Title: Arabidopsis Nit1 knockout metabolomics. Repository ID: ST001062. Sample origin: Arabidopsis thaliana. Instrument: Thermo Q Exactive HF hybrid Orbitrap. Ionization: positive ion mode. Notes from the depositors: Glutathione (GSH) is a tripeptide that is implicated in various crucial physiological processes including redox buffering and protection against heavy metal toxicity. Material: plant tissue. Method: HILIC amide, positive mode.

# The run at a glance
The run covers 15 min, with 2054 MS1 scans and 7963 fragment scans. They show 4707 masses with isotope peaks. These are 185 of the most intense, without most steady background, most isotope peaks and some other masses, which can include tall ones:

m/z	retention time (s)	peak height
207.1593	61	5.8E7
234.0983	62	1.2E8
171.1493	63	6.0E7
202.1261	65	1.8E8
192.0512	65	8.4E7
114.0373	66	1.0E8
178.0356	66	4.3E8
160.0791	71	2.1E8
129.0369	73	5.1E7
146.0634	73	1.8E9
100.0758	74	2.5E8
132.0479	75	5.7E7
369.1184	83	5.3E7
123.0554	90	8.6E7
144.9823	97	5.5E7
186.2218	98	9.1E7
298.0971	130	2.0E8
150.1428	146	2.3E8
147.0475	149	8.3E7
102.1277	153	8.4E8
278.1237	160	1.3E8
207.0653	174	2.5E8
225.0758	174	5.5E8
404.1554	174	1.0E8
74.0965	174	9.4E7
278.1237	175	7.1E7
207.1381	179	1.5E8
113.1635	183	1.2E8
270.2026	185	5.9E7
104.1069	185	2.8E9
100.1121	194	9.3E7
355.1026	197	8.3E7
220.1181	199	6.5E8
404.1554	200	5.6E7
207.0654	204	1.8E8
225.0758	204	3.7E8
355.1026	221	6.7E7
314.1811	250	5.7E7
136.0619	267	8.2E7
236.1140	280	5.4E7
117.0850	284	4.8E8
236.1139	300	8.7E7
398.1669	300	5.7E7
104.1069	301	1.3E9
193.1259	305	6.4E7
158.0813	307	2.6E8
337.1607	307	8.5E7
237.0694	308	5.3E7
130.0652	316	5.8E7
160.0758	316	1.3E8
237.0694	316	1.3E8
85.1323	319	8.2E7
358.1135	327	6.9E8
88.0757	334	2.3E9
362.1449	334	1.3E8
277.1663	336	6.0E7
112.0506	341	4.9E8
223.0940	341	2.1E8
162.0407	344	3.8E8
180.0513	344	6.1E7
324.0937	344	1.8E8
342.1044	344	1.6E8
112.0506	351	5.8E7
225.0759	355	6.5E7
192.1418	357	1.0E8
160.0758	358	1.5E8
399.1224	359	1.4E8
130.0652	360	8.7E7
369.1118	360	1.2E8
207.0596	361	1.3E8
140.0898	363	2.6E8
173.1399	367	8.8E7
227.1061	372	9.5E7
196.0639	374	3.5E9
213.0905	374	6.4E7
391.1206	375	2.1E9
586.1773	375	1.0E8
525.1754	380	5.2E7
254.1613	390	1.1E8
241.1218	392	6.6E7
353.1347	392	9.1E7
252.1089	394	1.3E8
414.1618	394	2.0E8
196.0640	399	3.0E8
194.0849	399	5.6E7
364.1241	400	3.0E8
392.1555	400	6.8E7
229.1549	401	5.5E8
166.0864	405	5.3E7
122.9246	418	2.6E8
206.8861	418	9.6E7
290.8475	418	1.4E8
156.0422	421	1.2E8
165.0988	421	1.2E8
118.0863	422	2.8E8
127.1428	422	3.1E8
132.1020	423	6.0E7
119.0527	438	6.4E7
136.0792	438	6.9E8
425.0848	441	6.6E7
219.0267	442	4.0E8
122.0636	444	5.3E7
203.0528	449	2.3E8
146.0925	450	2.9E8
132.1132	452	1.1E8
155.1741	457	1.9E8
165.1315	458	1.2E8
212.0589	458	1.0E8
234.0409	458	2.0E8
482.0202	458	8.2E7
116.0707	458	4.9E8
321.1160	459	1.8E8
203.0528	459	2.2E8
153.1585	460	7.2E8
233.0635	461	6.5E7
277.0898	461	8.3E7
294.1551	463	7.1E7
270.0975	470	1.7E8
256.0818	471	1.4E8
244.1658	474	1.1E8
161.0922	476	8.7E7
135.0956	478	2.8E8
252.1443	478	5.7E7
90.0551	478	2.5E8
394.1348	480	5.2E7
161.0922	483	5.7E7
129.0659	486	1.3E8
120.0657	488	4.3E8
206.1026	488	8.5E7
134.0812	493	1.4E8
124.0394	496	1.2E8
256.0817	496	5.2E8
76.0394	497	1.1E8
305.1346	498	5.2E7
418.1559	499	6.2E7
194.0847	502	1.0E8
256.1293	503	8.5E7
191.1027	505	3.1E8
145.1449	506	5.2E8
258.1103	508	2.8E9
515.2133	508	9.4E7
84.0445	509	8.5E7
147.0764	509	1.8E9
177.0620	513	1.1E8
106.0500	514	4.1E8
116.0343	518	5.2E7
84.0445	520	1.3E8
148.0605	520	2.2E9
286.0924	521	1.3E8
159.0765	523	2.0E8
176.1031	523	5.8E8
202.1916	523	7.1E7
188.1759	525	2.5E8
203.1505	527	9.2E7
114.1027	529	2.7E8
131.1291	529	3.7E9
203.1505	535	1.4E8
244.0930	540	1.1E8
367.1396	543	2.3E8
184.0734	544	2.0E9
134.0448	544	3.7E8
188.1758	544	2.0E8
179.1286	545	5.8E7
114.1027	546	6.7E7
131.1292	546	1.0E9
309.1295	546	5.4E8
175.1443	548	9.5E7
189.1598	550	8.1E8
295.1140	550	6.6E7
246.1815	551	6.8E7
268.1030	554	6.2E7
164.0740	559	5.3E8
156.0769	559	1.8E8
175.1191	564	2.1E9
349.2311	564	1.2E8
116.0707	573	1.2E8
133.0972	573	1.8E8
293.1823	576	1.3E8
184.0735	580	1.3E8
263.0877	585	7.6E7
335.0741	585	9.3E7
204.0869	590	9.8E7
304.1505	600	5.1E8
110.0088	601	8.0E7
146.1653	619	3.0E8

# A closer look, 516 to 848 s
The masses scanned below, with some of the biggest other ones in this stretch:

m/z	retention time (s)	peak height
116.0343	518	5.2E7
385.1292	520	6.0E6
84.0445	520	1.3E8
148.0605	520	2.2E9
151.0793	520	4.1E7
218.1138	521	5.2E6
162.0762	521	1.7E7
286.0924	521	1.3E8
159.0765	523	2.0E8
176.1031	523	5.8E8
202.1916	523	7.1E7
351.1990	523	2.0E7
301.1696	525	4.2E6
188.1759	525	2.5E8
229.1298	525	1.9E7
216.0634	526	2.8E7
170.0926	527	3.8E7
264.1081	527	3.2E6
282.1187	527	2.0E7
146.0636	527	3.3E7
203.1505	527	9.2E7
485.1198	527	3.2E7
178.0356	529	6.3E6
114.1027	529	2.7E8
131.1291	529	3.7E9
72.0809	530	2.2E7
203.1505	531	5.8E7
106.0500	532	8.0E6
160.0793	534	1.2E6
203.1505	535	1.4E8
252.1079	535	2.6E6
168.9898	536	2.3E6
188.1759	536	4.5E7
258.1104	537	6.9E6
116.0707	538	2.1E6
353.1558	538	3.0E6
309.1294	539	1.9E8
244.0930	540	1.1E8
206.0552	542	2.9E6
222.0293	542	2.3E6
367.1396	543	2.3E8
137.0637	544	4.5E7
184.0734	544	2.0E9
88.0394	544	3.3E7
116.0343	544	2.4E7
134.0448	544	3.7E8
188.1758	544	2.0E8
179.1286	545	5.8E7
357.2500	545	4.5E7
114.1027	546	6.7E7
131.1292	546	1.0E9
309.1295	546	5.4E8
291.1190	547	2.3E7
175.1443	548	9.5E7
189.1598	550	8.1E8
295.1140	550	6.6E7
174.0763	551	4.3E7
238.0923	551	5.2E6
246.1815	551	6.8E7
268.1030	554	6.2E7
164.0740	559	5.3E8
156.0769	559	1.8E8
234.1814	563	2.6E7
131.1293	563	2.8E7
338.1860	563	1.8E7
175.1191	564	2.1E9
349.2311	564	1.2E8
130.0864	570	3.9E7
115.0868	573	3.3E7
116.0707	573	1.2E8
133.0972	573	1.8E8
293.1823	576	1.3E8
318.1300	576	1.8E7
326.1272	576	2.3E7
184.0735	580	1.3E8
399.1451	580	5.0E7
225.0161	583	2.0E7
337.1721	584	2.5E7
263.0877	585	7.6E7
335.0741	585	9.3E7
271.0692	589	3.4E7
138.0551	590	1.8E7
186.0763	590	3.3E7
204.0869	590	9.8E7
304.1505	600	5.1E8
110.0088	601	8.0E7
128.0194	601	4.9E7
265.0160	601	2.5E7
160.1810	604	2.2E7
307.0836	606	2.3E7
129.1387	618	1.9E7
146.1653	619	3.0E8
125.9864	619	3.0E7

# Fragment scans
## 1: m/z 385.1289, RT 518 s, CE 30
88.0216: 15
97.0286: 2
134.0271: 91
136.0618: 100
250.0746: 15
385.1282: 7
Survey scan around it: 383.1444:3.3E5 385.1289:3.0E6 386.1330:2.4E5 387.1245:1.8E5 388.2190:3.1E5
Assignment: S-adenosylhomocysteine, C14H20N6O5S, [M+H]+, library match (level 2). SMILES Nc1ncnc2c1ncn2C1OC(CSCCC(N)C(=O)O)C(O)C1O.
Peaks: 385.1282 precursor | 250.0746 C9H16NO5S+ (*C1OC(CSCCC(N)C(=O)O)C(O)C1O) | 136.0618 C5H6N5+ protonated adenine | 134.0271 C4H8NO2S+ (*SCCC(N)C(=O)O) | 97.0286 C5H5O2+ | 88.0216 C3H6NS+

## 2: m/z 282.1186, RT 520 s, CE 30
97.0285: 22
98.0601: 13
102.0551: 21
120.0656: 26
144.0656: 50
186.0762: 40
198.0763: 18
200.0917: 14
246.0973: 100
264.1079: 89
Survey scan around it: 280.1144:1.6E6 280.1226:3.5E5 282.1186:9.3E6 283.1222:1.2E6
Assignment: C10H20NO8+; most likely C10H19NO8 as [M+H]+. No structure assigned. Confidence 1.00.
Possible structures for C10H19NO8 [M+H]+ (probability): CC(O)C(NCC1(O)OCC(O)C(O)C1O)C(=O)O (9%) | CC(O)C(NCC(=O)C(O)C(O)C(O)CO)C(=O)O (6%) | CC(O)C(NC(C=O)C(O)C(O)C(O)CO)C(=O)O (in silico) (6%) | N-(1-Deoxy-1-fructosyl)threonine, CC(O)C(NCC1(O)OC(CO)C(O)C1O)C(=O)O (4%) | not listed (75%)
Peaks: 264.1079 C10H18NO7+ (loss of H2O) | 246.0973 C10H16NO6+ (loss of 2 H2O) | 200.0917 C9H14NO4+ | 198.0763 C9H12NO4+ | 186.0762 C8H12NO4+ | 144.0656 C6H10NO3+ (loss of C4H10O5) | 120.0656 C4H10NO3+ (loss of C6H10O5) | 102.0551 C4H8NO2+ (loss of C6H12O6) | 98.0601 C5H8NO+ (loss of C5H12O7) | 97.0285 C5H5O2+

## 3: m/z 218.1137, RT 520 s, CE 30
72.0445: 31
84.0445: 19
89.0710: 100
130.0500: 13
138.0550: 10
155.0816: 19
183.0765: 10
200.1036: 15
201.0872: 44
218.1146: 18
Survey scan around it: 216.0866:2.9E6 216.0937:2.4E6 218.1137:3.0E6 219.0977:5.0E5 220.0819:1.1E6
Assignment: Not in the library, but it fragments like gamma-Glutamylglutamine (NC(=O)CCC(NC(=O)CCC(N)C(=O)O)C(=O)O) offset by -58.0055 = -C2H2O2. So [M+H]+ of C8H15N3O4. The formula is firmer than the structure.
Peaks: 218.1146 precursor | 201.0872 C8H13N2O4+ (loss of NH3) | 183.0765 C8H11N2O3+ (loss of H2O + NH3) | 155.0816 C7H11N2O2+ (loss of CH5NO2) | 138.0550 C7H8NO2+ | 130.0500 C5H8NO3+ (loss of C3H8N2O) | 89.0710 C3H9N2O+ (loss of C5H7NO3) | 84.0445 C4H6NO+ (loss of C4H10N2O3) | 72.0445 C3H6NO+ (loss of C5H10N2O3)

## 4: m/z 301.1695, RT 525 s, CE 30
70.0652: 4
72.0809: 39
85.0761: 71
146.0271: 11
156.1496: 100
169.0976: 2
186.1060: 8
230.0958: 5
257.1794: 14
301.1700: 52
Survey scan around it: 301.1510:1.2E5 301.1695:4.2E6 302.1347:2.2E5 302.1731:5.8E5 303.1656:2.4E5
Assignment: C13H25N4O2S+ fits the precursor's mass; [M+H]+ of C13H24N4O2S. Structure not assigned.
Peaks: 301.1700 precursor | 257.1794 C12H25N4S+ (loss of CO2) | 230.0958 C9H16N3O2S+ (loss of C4H9N) | 186.1060 C8H16N3S+ (loss of C5H9NO2) | 156.1496 C8H18N3+ (loss of C5H7NO2S) | 146.0271 C5H8NO2S+ (loss of C8H17N3) | 85.0761 C4H9N2+ | 72.0809 C4H10N+ | 70.0652 C4H8N+

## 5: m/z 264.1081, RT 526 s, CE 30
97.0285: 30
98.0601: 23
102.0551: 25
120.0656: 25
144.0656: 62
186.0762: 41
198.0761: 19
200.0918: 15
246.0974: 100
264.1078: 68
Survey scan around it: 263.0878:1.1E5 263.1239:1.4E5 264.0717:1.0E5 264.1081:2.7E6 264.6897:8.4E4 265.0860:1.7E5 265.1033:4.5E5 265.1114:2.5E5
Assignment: Appears at about the same time as scan 2, and the two masses fit one molecule, C10H19NO8, as [M+H]+ there and [M+H-H2O]+ here. The ion is then C10H18NO7+.
Peaks: 264.1078 precursor | 246.0974 C10H16NO6+ (loss of H2O) | 200.0918 C9H14NO4+ (loss of CH2O2 + H2O) | 198.0761 C9H12NO4+ | 186.0762 C8H12NO4+ (loss of C2H6O3) | 144.0656 C6H10NO3+ (loss of C4H8O4) | 120.0656 C4H10NO3+ (loss of C6H8O4) | 102.0551 C4H8NO2+ (loss of C6H10O5) | 98.0601 C5H8NO+ (loss of C5H10O6) | 97.0285 C5H5O2+ (loss of C5H13NO5)

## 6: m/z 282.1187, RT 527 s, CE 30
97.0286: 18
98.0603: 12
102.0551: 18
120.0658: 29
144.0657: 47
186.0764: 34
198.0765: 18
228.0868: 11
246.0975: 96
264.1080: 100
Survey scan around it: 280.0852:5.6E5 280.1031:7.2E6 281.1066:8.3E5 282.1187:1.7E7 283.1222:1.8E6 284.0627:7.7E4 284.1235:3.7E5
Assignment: C10H20NO8+; most likely C10H19NO8 as [M+H]+. No structure assigned. Confidence 1.00.
Possible structures for C10H19NO8 [M+H]+ (probability): CC(O)C(NCC1(O)OCC(O)C(O)C1O)C(=O)O (9%) | CC(O)C(NCC(=O)C(O)C(O)C(O)CO)C(=O)O (6%) | CC(O)C(NC(C=O)C(O)C(O)C(O)CO)C(=O)O (in silico) (6%) | N-(1-Deoxy-1-fructosyl)threonine, CC(O)C(NCC1(O)OC(CO)C(O)C1O)C(=O)O (4%) | not listed (75%)
Peaks: 264.1080 C10H18NO7+ (loss of H2O) | 246.0975 C10H16NO6+ (loss of 2 H2O) | 228.0868 C10H14NO5+ (loss of 3 H2O) | 198.0765 C9H12NO4+ | 186.0764 C8H12NO4+ | 144.0657 C6H10NO3+ (loss of C4H10O5) | 120.0658 C4H10NO3+ (loss of C6H10O5) | 102.0551 C4H8NO2+ (loss of C6H12O6) | 98.0603 C5H8NO+ (loss of C5H12O7) | 97.0286 C5H5O2+

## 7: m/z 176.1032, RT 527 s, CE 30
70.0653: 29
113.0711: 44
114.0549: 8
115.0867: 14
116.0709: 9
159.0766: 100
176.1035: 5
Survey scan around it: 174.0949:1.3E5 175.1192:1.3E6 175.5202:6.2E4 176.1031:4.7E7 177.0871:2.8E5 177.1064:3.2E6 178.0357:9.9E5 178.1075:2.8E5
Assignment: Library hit: Citrulline; C6H13N3O3; [M+H]+; NC(=O)NCCCC(N)C(=O)O.
Peaks: 176.1035 precursor | 159.0766 C6H11N2O3+ (loss of NH3) | 116.0709 C5H10NO2+ (*CCCC(N)C(=O)O) | 115.0867 C5H11N2O+ (loss of CH3NO2) | 114.0549 C5H8NO2+ (loss of CH6N2O) | 113.0711 C5H9N2O+ (loss of CH5NO2) | 70.0653 C4H8N+ (loss of C2H6N2O3)

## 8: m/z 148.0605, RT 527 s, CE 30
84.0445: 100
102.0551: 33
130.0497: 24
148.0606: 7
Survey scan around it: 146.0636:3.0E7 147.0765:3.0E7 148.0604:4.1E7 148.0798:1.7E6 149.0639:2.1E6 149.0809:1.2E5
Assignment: C5H9NO4, seen as [M+H]+; assigned to glutamic acid, NC(CCC(=O)O)C(=O)O. Confidence 0.94.
Possible structures for C5H9NO4 [M+H]+ (probability): glutamic acid, NC(CCC(=O)O)C(=O)O (94%) | not listed (6%)
Peaks: 148.0606 precursor | 130.0497 C5H8NO3+ (loss of H2O) | 102.0551 C4H8NO2+ (loss of CH2O2) | 84.0445 C4H6NO+ (loss of CH2O2 + H2O)

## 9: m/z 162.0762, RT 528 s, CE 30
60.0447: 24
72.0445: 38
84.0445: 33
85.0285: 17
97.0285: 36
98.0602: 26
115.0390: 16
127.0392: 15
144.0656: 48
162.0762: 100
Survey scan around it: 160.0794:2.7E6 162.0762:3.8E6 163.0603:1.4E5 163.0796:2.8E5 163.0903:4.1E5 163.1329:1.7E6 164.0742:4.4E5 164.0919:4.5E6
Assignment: [M+H-H2O]+, C6H13NO5, NC1C(O)OC(CO)C(O)C1O, Glucosamine [level 2] Alternative with the same formula: 2-amino-3,4,5,6-tetrahydroxyhexanal (NC(C=O)C(O)C(O)C(O)CO).
Peaks: 162.0762 precursor | 144.0656 C6H10NO3+ (loss of H2O) | 127.0392 C6H7O3+ (loss of H2O + NH3) | 115.0390 C5H7O3+ (loss of CH5NO) | 98.0602 C5H8NO+ (loss of CH2O2 + H2O) | 97.0285 C5H5O2+ | 85.0285 C4H5O2+ (loss of C2H7NO2) | 84.0445 C4H6NO+ (loss of C2H6O3) | 72.0445 C3H6NO+ (loss of C3H6O3) | 60.0447 C2H6NO+ (loss of C4H6O3)

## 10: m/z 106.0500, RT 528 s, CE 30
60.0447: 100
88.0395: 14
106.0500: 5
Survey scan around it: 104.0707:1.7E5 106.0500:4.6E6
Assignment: C3H7NO3, seen as [M+H]+; assigned to SERINE, NC(CO)C(=O)O. Confidence 0.92.
Possible structures for C3H7NO3 [M+H]+ (probability): SERINE, NC(CO)C(=O)O (92%) | not listed (8%)
Peaks: 106.0500 precursor | 88.0395 C3H6NO2+ (loss of H2O) | 60.0447 C2H6NO+ (loss of CH2O2)

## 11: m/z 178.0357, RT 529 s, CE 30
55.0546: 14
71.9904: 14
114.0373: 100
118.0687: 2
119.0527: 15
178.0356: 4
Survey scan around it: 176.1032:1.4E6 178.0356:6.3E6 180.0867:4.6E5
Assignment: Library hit: sulforaphane; C6H11NOS2; [M+H]+; CS(=O)CCCCN=C=S.
Peaks: 178.0356 precursor | 119.0527 C5H11OS+ (*CCCCS(C)=O) | 118.0687 C5H12NS+ (loss of COS) | 114.0373 C5H8NS+ (*CCCCN=C=S) | 71.9904 C2H2NS+ (loss of C4H10OS) | 55.0546 C4H7+ (loss of C2H5NOS2)

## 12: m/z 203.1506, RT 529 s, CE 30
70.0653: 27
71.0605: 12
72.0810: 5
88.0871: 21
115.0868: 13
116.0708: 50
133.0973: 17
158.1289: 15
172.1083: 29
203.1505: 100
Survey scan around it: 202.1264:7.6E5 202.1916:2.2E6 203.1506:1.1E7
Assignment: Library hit: Symmetric dimethylarginine; C8H18N4O2; [M+H]+; CN=C(NC)NCCCC(N)C(=O)O. Ambiguous: N,N-dimethylarginine (CN(C)C(=N)NCCCC(N)C(=O)O) fits too.
Peaks: 203.1505 precursor | 172.1083 C7H14N3O2+ (loss of CH5N) | 158.1289 C7H16N3O+ (loss of CH3NO) | 133.0973 C5H13N2O2+ (loss of C3H6N2) | 116.0708 C5H10NO2+ (loss of C3H9N3) | 115.0868 C5H11N2O+ (loss of C3H8N2O) | 88.0871 C3H10N3+ (loss of C5H9NO2) | 72.0810 C4H10N+ (loss of C4H9N3O2) | 71.0605 C3H7N2+ (loss of C5H12N2O2) | 70.0653 C4H8N+ (loss of C4H11N3O2)

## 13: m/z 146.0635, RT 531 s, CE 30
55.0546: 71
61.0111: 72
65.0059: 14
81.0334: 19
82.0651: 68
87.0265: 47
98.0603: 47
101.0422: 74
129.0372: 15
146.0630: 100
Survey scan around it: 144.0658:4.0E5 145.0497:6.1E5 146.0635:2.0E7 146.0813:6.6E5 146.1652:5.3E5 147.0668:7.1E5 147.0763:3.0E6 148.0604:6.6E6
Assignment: Ion formula C6H12NOS+; adduct and structure open. Confidence 1.00.
Peaks: 146.0630 precursor | 129.0372 C6H9OS+ (loss of NH3) | 101.0422 C5H9S+ (loss of CH3NO) | 98.0603 C5H8NO+ (loss of CH4S) | 87.0265 C4H7S+ (loss of C2H5NO) | 82.0651 C5H8N+ (loss of CH4OS) | 81.0334 C5H5O+ | 65.0059 CH5OS+ (loss of C5H7N) | 61.0111 C2H5S+ (loss of C4H7NO) | 55.0546 C4H7+ (loss of C2H5NOS)

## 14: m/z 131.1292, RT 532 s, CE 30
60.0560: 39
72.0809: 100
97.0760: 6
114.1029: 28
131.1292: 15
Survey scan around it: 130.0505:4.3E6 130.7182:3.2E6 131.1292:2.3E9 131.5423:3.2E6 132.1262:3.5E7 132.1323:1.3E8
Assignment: Ion formula C5H15N4+; adduct and structure open. Possibly formed in the source. Confidence 1.00.
Peaks: 131.1292 precursor | 114.1029 C5H12N3+ (loss of NH3) | 72.0809 C4H10N+ (loss of CH5N3)

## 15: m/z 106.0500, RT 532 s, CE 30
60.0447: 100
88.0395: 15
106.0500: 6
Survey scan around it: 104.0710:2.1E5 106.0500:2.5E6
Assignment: C3H7NO3, seen as [M+H]+; assigned to SERINE, NC(CO)C(=O)O. Confidence 0.92.
Possible structures for C3H7NO3 [M+H]+ (probability): SERINE, NC(CO)C(=O)O (92%) | not listed (8%)
Peaks: 106.0500 precursor | 88.0395 C3H6NO2+ (loss of H2O) | 60.0447 C2H6NO+ (loss of CH2O2)

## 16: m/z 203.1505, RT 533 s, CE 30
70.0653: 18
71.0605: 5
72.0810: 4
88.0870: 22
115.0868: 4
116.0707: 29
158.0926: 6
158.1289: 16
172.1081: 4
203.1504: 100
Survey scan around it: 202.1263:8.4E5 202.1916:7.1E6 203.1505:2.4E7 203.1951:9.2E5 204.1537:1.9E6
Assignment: Ion formula C8H19N4O2+; adduct and structure open. Confidence 1.00.
Peaks: 203.1504 precursor | 172.1081 C7H14N3O2+ (loss of CH5N) | 158.1289 C7H16N3O+ (loss of CH3NO) | 158.0926 C6H12N3O2+ (loss of C2H7N) | 116.0707 C5H10NO2+ (loss of C3H9N3) | 115.0868 C5H11N2O+ (loss of C3H8N2O) | 88.0870 C3H10N3+ (loss of C5H9NO2) | 72.0810 C4H10N+ (loss of C4H9N3O2) | 71.0605 C3H7N2+ (loss of C5H12N2O2) | 70.0653 C4H8N+ (loss of C4H11N3O2)

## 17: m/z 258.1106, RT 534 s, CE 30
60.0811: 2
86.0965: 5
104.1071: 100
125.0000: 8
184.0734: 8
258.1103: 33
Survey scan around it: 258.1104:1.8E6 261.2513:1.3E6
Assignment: [M]+, C8H21NO6P, [N+](C)(C)(C)CCOP(=O)(O)OCC(O)CO, Glycero-3-phosphocholine [level 2].
Peaks: 258.1103 precursor | 184.0734 C5H15NO4P+ (loss of C3H6O2) | 125.0000 C2H6O4P+ (loss of C6H15NO2) | 104.1071 C5H14NO+ (loss of C3H7O5P) | 86.0965 C5H12N+ (loss of C3H9O6P) | 60.0811 C3H10N+ (loss of C5H11O6P)

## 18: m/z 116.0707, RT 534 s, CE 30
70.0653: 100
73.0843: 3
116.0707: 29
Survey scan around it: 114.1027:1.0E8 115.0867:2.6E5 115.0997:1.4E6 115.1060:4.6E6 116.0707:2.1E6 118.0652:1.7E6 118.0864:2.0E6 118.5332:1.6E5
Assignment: Ion formula C5H10NO2+; adduct and structure open. Confidence 1.00. Likely class: Carboxylic acids and derivatives. Possibly formed in the source.
Peaks: 116.0707 precursor | 70.0653 C4H8N+ (loss of CH2O2)

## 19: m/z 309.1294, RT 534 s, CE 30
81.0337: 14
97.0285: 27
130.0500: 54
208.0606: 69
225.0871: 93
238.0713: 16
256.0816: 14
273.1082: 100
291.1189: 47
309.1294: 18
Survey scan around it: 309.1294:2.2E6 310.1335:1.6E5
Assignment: C11H21N2O8+; most likely C11H20N2O8 as [M+H]+. No structure assigned. Confidence 1.00.
Possible structures for C11H20N2O8 [M+H]+ (probability): NC(=O)CCC(NCC(=O)C(O)C(O)C(O)CO)C(=O)O (45%) | NC(=O)CCC(NC(C=O)C(O)C(O)C(O)CO)C(=O)O (in silico) (3%) | not listed (52%)
Peaks: 309.1294 precursor | 291.1189 C11H19N2O7+ (loss of H2O) | 273.1082 C11H17N2O6+ (loss of 2 H2O) | 256.0816 C11H14NO6+ (loss of 2 H2O + NH3) | 238.0713 C11H12NO5+ | 225.0871 C10H13N2O4+ | 208.0606 C10H10NO4+ | 130.0500 C5H8NO3+ (loss of C6H13NO5) | 97.0285 C5H5O2+ | 81.0337 C5H5O+

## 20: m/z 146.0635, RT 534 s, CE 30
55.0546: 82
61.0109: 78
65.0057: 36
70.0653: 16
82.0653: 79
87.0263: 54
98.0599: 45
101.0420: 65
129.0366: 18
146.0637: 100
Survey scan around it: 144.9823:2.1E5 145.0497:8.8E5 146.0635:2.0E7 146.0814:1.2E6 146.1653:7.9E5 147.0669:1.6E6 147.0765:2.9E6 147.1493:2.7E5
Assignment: Ion formula C6H12NOS+; adduct and structure open. Confidence 1.00.
Peaks: 146.0637 precursor | 129.0366 C6H9OS+ (loss of NH3) | 101.0420 C5H9S+ (loss of CH3NO) | 98.0599 C5H8NO+ (loss of CH4S) | 87.0263 C4H7S+ (loss of C2H5NO) | 82.0653 C5H8N+ (loss of CH4OS) | 70.0653 C4H8N+ (loss of C2H4OS) | 65.0057 CH5OS+ (loss of C5H7N) | 61.0109 C2H5S+ (loss of C4H7NO) | 55.0546 C4H7+ (loss of C2H5NOS)

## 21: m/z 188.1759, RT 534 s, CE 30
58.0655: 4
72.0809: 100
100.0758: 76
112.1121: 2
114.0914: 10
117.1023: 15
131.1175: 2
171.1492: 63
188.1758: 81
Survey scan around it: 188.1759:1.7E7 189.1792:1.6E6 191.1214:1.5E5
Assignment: C9H21N3O, seen as [M+H]+. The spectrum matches N1-Acetylspermidine, CC(=O)NCCCNCCCCN (MSI level 2).
Peaks: 188.1758 precursor | 171.1492 C9H19N2O+ (loss of NH3) | 131.1175 C6H15N2O+ (*CNCCCNC(C)=O) | 117.1023 C5H13N2O+ (*NCCCNC(C)=O) | 114.0914 C6H12NO+ (loss of C3H10N2) | 112.1121 C7H14N+ (loss of C2H8N2O) | 100.0758 C5H10NO+ (*CCCNC(C)=O) | 72.0809 C4H10N+ (*CCCCN) | 58.0655 C3H8N+ (loss of C6H14N2O)

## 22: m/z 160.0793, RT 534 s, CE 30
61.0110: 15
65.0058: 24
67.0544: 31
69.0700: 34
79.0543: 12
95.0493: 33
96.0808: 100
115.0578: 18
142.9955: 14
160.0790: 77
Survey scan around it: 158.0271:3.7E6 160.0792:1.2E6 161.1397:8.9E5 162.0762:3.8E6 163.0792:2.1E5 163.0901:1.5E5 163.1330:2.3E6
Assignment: Ion formula C7H14NOS+; adduct and structure open. Confidence 0.99.
Peaks: 160.0790 precursor | 115.0578 C6H11S+ (loss of CH3NO) | 96.0808 C6H10N+ (loss of CH4OS) | 95.0493 C6H7O+ | 79.0543 C6H7+ | 69.0700 C5H9+ (loss of C2H5NOS) | 67.0544 C5H7+ (loss of C2H7NOS) | 65.0058 CH5OS+ (loss of C6H9N) | 61.0110 C2H5S+ (loss of C5H9NO)

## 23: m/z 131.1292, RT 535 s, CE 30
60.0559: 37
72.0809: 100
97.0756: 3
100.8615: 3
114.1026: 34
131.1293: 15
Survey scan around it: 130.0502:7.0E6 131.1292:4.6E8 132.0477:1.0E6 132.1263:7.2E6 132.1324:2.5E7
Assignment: Ion formula C5H15N4+; adduct and structure open. Confidence 1.00. Likely class: Organonitrogen compounds. Possibly formed in the source.
Peaks: 131.1293 precursor | 114.1026 C5H12N3+ (loss of NH3) | 72.0809 C4H10N+ (loss of CH5N3)

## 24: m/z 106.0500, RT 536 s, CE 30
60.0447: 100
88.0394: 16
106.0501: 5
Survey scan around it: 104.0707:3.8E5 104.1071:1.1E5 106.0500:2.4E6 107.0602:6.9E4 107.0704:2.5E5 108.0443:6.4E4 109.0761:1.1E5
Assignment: Ion formula C3H8NO3+; adduct and structure open. Possibly formed in the source. Confidence 1.00.
Peaks: 106.0501 precursor | 88.0394 C3H6NO2+ (loss of H2O) | 60.0447 C2H6NO+ (loss of CH2O2)

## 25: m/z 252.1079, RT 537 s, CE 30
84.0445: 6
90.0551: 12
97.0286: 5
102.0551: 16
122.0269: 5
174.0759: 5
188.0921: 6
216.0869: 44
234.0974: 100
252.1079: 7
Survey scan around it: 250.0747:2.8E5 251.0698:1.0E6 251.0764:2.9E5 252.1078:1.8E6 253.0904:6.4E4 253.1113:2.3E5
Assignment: C9H18NO7+; most likely C9H17NO7 as [M+H]+. No structure assigned. Confidence 0.98.
Possible structures for C9H17NO7 [M+H]+ (probability): N-(1-Deoxy-1-fructosyl)alanine, CC(NCC1(O)OC(CO)C(O)C1O)C(=O)O (21%) | N-(1-deoxy-fructopyranos-1-yl)-alanine betaine, CC(NCC1(O)OCC(O)C(O)C1O)C(=O)O (16%) | CC(NC(C=O)C(O)C(O)C(O)CO)C(=O)O (14%) | CC(NCC(=O)C(O)C(O)C(O)CO)C(=O)O (4%) | not listed (45%)
Peaks: 252.1079 precursor | 234.0974 C9H16NO6+ (loss of H2O) | 216.0869 C9H14NO5+ (loss of 2 H2O) | 188.0921 C8H14NO4+ (loss of CH2O2 + H2O) | 174.0759 C7H12NO4+ (loss of C2H6O3) | 102.0551 C4H8NO2+ (loss of C5H10O5) | 97.0286 C5H5O2+ | 90.0551 C3H8NO2+ (loss of C6H10O5) | 84.0445 C4H6NO+ (loss of C5H12O6)

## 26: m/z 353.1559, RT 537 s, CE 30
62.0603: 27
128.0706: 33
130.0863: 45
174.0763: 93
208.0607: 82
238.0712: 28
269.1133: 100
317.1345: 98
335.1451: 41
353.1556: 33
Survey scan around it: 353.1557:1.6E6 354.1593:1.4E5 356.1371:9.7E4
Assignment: C13H25N2O9+; most likely C13H24N2O9 as [M+H]+. No structure assigned. Confidence 0.99.
Peaks: 353.1556 precursor | 335.1451 C13H23N2O8+ (loss of H2O) | 317.1345 C13H21N2O7+ (loss of 2 H2O) | 269.1133 C12H17N2O5+ | 238.0712 C11H12NO5+ | 208.0607 C10H10NO4+ | 174.0763 C7H12NO4+ (loss of C6H13NO5) | 130.0863 C6H12NO2+ | 128.0706 C6H10NO2+ | 62.0603 C2H8NO+

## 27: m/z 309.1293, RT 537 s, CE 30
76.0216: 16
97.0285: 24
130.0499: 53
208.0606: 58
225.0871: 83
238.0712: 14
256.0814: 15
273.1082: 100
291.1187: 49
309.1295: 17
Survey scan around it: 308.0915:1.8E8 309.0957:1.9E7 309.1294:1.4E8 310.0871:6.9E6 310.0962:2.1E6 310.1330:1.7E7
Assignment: C11H21N2O8+; most likely C11H20N2O8 as [M+H]+. No structure assigned. Confidence 0.99.
Possible structures for C11H20N2O8 [M+H]+ (probability): NC(=O)CCC(NCC(=O)C(O)C(O)C(O)CO)C(=O)O (45%) | NC(=O)CCC(NC(C=O)C(O)C(O)C(O)CO)C(=O)O (in silico) (3%) | not listed (52%)
Peaks: 309.1295 precursor | 291.1187 C11H19N2O7+ (loss of H2O) | 273.1082 C11H17N2O6+ (loss of 2 H2O) | 256.0814 C11H14NO6+ (loss of 2 H2O + NH3) | 238.0712 C11H12NO5+ | 225.0871 C10H13N2O4+ | 208.0606 C10H10NO4+ | 130.0499 C5H8NO3+ (loss of C6H13NO5) | 97.0285 C5H5O2+

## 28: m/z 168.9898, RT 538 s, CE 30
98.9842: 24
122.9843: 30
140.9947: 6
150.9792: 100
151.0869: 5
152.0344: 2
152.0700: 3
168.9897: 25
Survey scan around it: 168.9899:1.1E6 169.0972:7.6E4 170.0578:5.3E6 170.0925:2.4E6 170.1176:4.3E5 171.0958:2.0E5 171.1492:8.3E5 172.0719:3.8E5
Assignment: C3H6O6P+; most likely C3H5O6P as [M+H]+. No structure assigned. Confidence 0.98.
Peaks: 168.9897 precursor | 150.9792 C3H4O5P+ (loss of H2O) | 140.9947 C2H6O5P+ (loss of CO) | 122.9843 C2H4O4P+ (loss of CH2O2) | 98.9842 H4O4P+ (loss of C3H2O2)

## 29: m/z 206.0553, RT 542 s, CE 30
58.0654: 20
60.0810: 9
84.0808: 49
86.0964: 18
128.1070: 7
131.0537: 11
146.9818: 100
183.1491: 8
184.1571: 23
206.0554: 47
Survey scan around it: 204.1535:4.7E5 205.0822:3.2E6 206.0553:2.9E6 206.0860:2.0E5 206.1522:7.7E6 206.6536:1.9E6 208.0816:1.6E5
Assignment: [M+Na]+ of C5H14NO4P, probably Phosphocholine, C[N+](C)(C)CCOP(=O)([O-])O. Confidence 0.72. The spectrum may be mixed.
Possible structures for C5H14NO4P [M+Na]+ (probability): Phosphocholine, C[N+](C)(C)CCOP(=O)([O-])O (72%) | not listed (28%)
Peaks: 206.0554 precursor | 146.9818 C2H5NaO4P+ (loss of C3H9N) | 86.0964 C5H12N+ (loss of H2NaO4P) | 84.0808 C5H10N+ | 60.0810 C3H10N+ protonated trimethylamine | 58.0654 C3H8N+ dimethyliminium

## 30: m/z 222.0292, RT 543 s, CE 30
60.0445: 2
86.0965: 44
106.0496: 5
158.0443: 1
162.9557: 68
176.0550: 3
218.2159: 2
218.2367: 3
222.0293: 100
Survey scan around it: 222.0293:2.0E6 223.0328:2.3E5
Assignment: Appears at about the same time as scan 29, and together they fit one molecule, C5H14NO4P, as [M+Na]+ there and [M+K]+ here. So this ion is probably C5H14KNO4P+.
Peaks: 222.0293 precursor | 162.9557 C2H5KO4P+ (loss of C3H9N) | 86.0965 C5H12N+ (loss of H2KO4P)

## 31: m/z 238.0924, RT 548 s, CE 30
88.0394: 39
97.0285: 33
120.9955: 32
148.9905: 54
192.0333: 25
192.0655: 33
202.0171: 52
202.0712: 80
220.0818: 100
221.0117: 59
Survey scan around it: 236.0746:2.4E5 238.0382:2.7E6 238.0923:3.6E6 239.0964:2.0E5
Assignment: C8H16NO7+; most likely C8H15NO7 as [M+H]+. No structure assigned. Confidence 0.98. Likely class: Carboxylic acids and derivatives.
Peaks: 220.0818 C8H14NO6+ (loss of H2O) | 202.0712 C8H12NO5+ (loss of 2 H2O) | 97.0285 C5H5O2+ | 88.0394 C3H6NO2+ (loss of C5H10O5)

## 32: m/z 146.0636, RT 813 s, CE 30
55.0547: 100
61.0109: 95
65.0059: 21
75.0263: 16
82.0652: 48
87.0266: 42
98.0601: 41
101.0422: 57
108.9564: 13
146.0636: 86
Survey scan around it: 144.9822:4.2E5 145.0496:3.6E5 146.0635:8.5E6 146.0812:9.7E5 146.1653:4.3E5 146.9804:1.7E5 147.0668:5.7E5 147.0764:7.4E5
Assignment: Ion formula C6H12NOS+; adduct and structure open. Confidence 1.00. Likely class: Sulfoxides.
Peaks: 146.0636 precursor | 101.0422 C5H9S+ (loss of CH3NO) | 98.0601 C5H8NO+ (loss of CH4S) | 87.0266 C4H7S+ (loss of C2H5NO) | 82.0652 C5H8N+ (loss of CH4OS) | 75.0263 C3H7S+ (loss of C3H5NO) | 65.0059 CH5OS+ (loss of C5H7N) | 61.0109 C2H5S+ (loss of C4H7NO) | 55.0547 C4H7+ (loss of C2H5NOS)

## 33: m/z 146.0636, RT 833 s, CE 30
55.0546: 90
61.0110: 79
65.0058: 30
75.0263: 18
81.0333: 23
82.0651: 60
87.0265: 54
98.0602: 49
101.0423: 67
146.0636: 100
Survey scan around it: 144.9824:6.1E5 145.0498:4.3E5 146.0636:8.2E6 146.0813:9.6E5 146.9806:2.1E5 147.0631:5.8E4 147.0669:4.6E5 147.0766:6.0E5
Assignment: Ion formula C6H12NOS+; adduct and structure open. Confidence 1.00.
Peaks: 146.0636 precursor | 101.0423 C5H9S+ (loss of CH3NO) | 98.0602 C5H8NO+ (loss of CH4S) | 87.0265 C4H7S+ (loss of C2H5NO) | 82.0651 C5H8N+ (loss of CH4OS) | 81.0333 C5H5O+ | 75.0263 C3H7S+ (loss of C3H5NO) | 65.0058 CH5OS+ (loss of C5H7N) | 61.0110 C2H5S+ (loss of C4H7NO) | 55.0546 C4H7+ (loss of C2H5NOS)

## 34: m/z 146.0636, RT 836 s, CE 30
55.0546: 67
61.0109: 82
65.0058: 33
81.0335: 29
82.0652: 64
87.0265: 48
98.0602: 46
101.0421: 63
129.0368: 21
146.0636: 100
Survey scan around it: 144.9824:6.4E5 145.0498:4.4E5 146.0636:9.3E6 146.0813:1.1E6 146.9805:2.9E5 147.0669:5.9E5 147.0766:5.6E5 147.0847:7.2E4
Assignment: Ion formula C6H12NOS+; adduct and structure open. Confidence 1.00.
Peaks: 146.0636 precursor | 129.0368 C6H9OS+ (loss of NH3) | 101.0421 C5H9S+ (loss of CH3NO) | 98.0602 C5H8NO+ (loss of CH4S) | 87.0265 C4H7S+ (loss of C2H5NO) | 82.0652 C5H8N+ (loss of CH4OS) | 81.0335 C5H5O+ | 65.0058 CH5OS+ (loss of C5H7N) | 61.0109 C2H5S+ (loss of C4H7NO) | 55.0546 C4H7+ (loss of C2H5NOS)

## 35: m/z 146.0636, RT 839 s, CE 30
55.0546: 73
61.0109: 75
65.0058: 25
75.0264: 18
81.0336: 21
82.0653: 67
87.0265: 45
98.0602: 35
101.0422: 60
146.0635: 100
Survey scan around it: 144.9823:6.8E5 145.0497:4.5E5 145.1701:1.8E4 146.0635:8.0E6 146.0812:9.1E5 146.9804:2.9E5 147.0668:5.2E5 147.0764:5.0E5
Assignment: Ion formula C6H12NOS+; adduct and structure open. Confidence 1.00.
Peaks: 146.0635 precursor | 101.0422 C5H9S+ (loss of CH3NO) | 98.0602 C5H8NO+ (loss of CH4S) | 87.0265 C4H7S+ (loss of C2H5NO) | 82.0653 C5H8N+ (loss of CH4OS) | 81.0336 C5H5O+ | 75.0264 C3H7S+ (loss of C3H5NO) | 65.0058 CH5OS+ (loss of C5H7N) | 61.0109 C2H5S+ (loss of C4H7NO) | 55.0546 C4H7+ (loss of C2H5NOS)

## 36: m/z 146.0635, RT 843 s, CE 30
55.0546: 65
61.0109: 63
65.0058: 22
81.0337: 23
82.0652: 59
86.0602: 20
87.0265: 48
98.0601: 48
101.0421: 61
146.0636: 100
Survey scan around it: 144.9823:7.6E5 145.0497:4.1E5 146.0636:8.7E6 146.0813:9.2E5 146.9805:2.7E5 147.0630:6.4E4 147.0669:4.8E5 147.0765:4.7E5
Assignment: Ion formula C6H12NOS+; adduct and structure open. Confidence 1.00.
Peaks: 146.0636 precursor | 101.0421 C5H9S+ (loss of CH3NO) | 98.0601 C5H8NO+ (loss of CH4S) | 87.0265 C4H7S+ (loss of C2H5NO) | 86.0602 C4H8NO+ (loss of C2H4S) | 82.0652 C5H8N+ (loss of CH4OS) | 81.0337 C5H5O+ | 65.0058 CH5OS+ (loss of C5H7N) | 61.0109 C2H5S+ (loss of C4H7NO) | 55.0546 C4H7+ (loss of C2H5NOS)

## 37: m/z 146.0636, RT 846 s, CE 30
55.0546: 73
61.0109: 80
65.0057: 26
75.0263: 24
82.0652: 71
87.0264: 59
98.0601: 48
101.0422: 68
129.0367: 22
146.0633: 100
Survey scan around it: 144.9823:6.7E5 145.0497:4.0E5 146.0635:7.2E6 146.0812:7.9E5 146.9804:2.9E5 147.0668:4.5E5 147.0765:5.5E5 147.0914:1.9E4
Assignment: Ion formula C6H12NOS+; adduct and structure open. Confidence 1.00.
Peaks: 146.0633 precursor | 129.0367 C6H9OS+ (loss of NH3) | 101.0422 C5H9S+ (loss of CH3NO) | 98.0601 C5H8NO+ (loss of CH4S) | 87.0264 C4H7S+ (loss of C2H5NO) | 82.0652 C5H8N+ (loss of CH4OS) | 75.0263 C3H7S+ (loss of C3H5NO) | 65.0057 CH5OS+ (loss of C5H7N) | 61.0109 C2H5S+ (loss of C4H7NO) | 55.0546 C4H7+ (loss of C2H5NOS)

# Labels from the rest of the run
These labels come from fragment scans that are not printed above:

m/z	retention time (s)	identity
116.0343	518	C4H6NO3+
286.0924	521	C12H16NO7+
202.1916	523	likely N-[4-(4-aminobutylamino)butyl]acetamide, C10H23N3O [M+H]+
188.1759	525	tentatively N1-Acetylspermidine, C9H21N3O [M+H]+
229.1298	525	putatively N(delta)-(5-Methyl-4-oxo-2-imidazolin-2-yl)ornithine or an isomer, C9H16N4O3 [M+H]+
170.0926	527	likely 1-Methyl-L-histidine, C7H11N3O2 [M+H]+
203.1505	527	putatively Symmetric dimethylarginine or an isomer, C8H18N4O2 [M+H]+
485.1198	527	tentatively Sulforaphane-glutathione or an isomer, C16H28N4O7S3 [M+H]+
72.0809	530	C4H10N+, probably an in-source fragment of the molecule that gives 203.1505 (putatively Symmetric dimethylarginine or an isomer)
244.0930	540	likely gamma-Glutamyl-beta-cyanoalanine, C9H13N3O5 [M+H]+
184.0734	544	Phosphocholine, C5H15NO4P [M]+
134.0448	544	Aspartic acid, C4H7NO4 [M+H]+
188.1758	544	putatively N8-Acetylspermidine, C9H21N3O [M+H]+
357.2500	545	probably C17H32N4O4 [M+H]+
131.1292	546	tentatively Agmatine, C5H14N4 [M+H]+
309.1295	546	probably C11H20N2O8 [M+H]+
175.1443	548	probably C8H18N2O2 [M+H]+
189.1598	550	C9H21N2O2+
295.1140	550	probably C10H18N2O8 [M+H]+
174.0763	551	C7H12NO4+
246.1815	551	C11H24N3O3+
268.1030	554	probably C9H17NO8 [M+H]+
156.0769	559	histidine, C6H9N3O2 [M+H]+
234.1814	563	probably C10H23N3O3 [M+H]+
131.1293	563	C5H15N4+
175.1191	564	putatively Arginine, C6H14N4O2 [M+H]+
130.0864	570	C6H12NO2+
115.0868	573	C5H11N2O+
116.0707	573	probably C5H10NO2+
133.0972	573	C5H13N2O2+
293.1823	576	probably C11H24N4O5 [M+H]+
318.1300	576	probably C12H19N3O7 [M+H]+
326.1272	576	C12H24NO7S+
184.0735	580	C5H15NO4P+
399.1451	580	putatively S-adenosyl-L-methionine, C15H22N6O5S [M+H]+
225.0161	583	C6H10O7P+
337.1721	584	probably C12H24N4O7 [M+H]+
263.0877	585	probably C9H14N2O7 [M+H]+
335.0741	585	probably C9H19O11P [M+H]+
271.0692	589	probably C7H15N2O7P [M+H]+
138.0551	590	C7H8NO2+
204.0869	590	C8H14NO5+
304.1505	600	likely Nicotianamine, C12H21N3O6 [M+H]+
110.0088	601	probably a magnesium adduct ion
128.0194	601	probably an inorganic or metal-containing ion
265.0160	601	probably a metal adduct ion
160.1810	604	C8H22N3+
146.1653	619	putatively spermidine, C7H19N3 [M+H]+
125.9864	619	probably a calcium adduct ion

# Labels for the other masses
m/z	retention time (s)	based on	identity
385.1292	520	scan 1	putatively S-adenosylhomocysteine, C14H20N6O5S [M+H]+
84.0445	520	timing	probably an in-source fragment of the molecule that gives 148.0605 (glutamic acid)
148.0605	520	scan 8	glutamic acid, C5H9NO4 [M+H]+
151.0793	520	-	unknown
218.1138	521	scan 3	probably C8H15N3O4 [M+H]+
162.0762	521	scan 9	putatively Glucosamine or an isomer, C6H13NO5 [M+H-H2O]+
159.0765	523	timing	probably [M+H-NH3]+ of the molecule that gives 176.1031 (putatively Citrulline)
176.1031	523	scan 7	putatively Citrulline, C6H13N3O3 [M+H]+
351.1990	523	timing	probably [2M+H]+ of the molecule that gives 176.1031 (putatively Citrulline)
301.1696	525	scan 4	probably C13H24N4O2S [M+H]+
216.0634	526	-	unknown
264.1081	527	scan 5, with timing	probably [M+H-H2O]+ of the molecule that gives 282.1187 (C10H19NO8)
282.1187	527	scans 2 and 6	probably C10H19NO8 [M+H]+
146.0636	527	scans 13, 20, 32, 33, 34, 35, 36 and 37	C6H12NOS+
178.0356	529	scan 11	putatively sulforaphane, C6H11NOS2 [M+H]+
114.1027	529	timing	probably an in-source fragment of the molecule that gives 131.1291 (C5H15N4+)
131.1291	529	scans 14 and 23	C5H15N4+
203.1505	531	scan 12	putatively Symmetric dimethylarginine or an isomer, C8H18N4O2 [M+H]+
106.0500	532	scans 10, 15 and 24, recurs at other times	SERINE, C3H7NO3 [M+H]+ (perhaps background, or a peak's tail)
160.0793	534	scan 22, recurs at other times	C7H14NOS+ (perhaps background, or a peak's tail)
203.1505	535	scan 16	C8H19N4O2+
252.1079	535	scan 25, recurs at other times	probably C9H17NO7 [M+H]+ (perhaps background, or a peak's tail)
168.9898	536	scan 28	probably C3H5O6P [M+H]+
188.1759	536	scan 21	putatively N1-Acetylspermidine, C9H21N3O [M+H]+
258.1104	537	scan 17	putatively Glycero-3-phosphocholine, C8H21NO6P [M]+
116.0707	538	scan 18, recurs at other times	C5H10NO2+ (perhaps background, or a peak's tail)
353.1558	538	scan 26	probably C13H24N2O9 [M+H]+
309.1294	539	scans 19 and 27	probably C11H20N2O8 [M+H]+
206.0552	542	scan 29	likely Phosphocholine, C5H14NO4P [M+Na]+ (the spectrum may be mixed)
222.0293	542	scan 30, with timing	probably [M+K]+ of the molecule that gives 206.0552 (likely Phosphocholine)
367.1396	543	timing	probably [2M+H]+ of the molecule that gives 206.0552 (likely Phosphocholine)
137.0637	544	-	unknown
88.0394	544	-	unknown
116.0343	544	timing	probably [M+H-H2O]+ of the molecule that gives 134.0448 (Aspartic acid)
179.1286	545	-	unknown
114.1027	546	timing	probably [M+H-NH3]+ of the molecule that gives 131.1292 (tentatively Agmatine)
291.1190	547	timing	probably [M+H-H2O]+ of the molecule that gives 309.1295 (C11H20N2O8)
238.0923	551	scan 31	probably C8H15NO7 [M+H]+
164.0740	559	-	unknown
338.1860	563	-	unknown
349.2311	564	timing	probably [2M+H]+ of the molecule that gives 175.1191 (putatively Arginine)
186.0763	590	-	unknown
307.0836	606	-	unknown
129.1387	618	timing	probably [M+H-NH3]+ of the molecule that gives 146.1653 (putatively spermidine)

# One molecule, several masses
- At 520 s, 2 masses probably come from one molecule, glutamic acid (C5H9NO4): 148.0605 [M+H]+ and 84.0445 fragment.
- At 523 s, 3 masses probably come from one molecule, putatively Citrulline (C6H13N3O3): 176.1031 [M+H]+, 351.1990 [2M+H]+ and 159.0765 [M+H-NH3]+.
- At 527 s, 2 masses probably come from one molecule, C10H19NO8: 282.1187 [M+H]+ and 264.1081 [M+H-H2O]+.
- At 531 s, 2 masses probably come from one molecule, putatively Symmetric dimethylarginine or an isomer (C8H18N4O2): 203.1505 [M+H]+ and 72.0809 fragment.
- At 542 s, 3 masses probably come from one molecule, likely Phosphocholine (C5H14NO4P): 206.0552 [M+Na]+, 222.0293 [M+K]+ and 367.1396 [2M+H]+.
- At 544 s, 2 masses probably come from one molecule, Aspartic acid (C4H7NO4): 134.0448 [M+H]+ and 116.0343 [M+H-H2O]+.
- At 546 s, 2 masses probably come from one molecule, tentatively Agmatine (C5H14N4): 131.1292 [M+H]+ and 114.1027 [M+H-NH3]+.
- At 546 s, 2 masses probably come from one molecule, C11H20N2O8: 309.1295 [M+H]+ and 291.1190 [M+H-H2O]+.
- At 564 s, 2 masses probably come from one molecule, putatively Arginine (C6H14N4O2): 175.1191 [M+H]+ and 349.2311 [2M+H]+.
- At 619 s, 2 masses probably come from one molecule, putatively spermidine (C7H19N3): 146.1653 [M+H]+ and 129.1387 [M+H-NH3]+.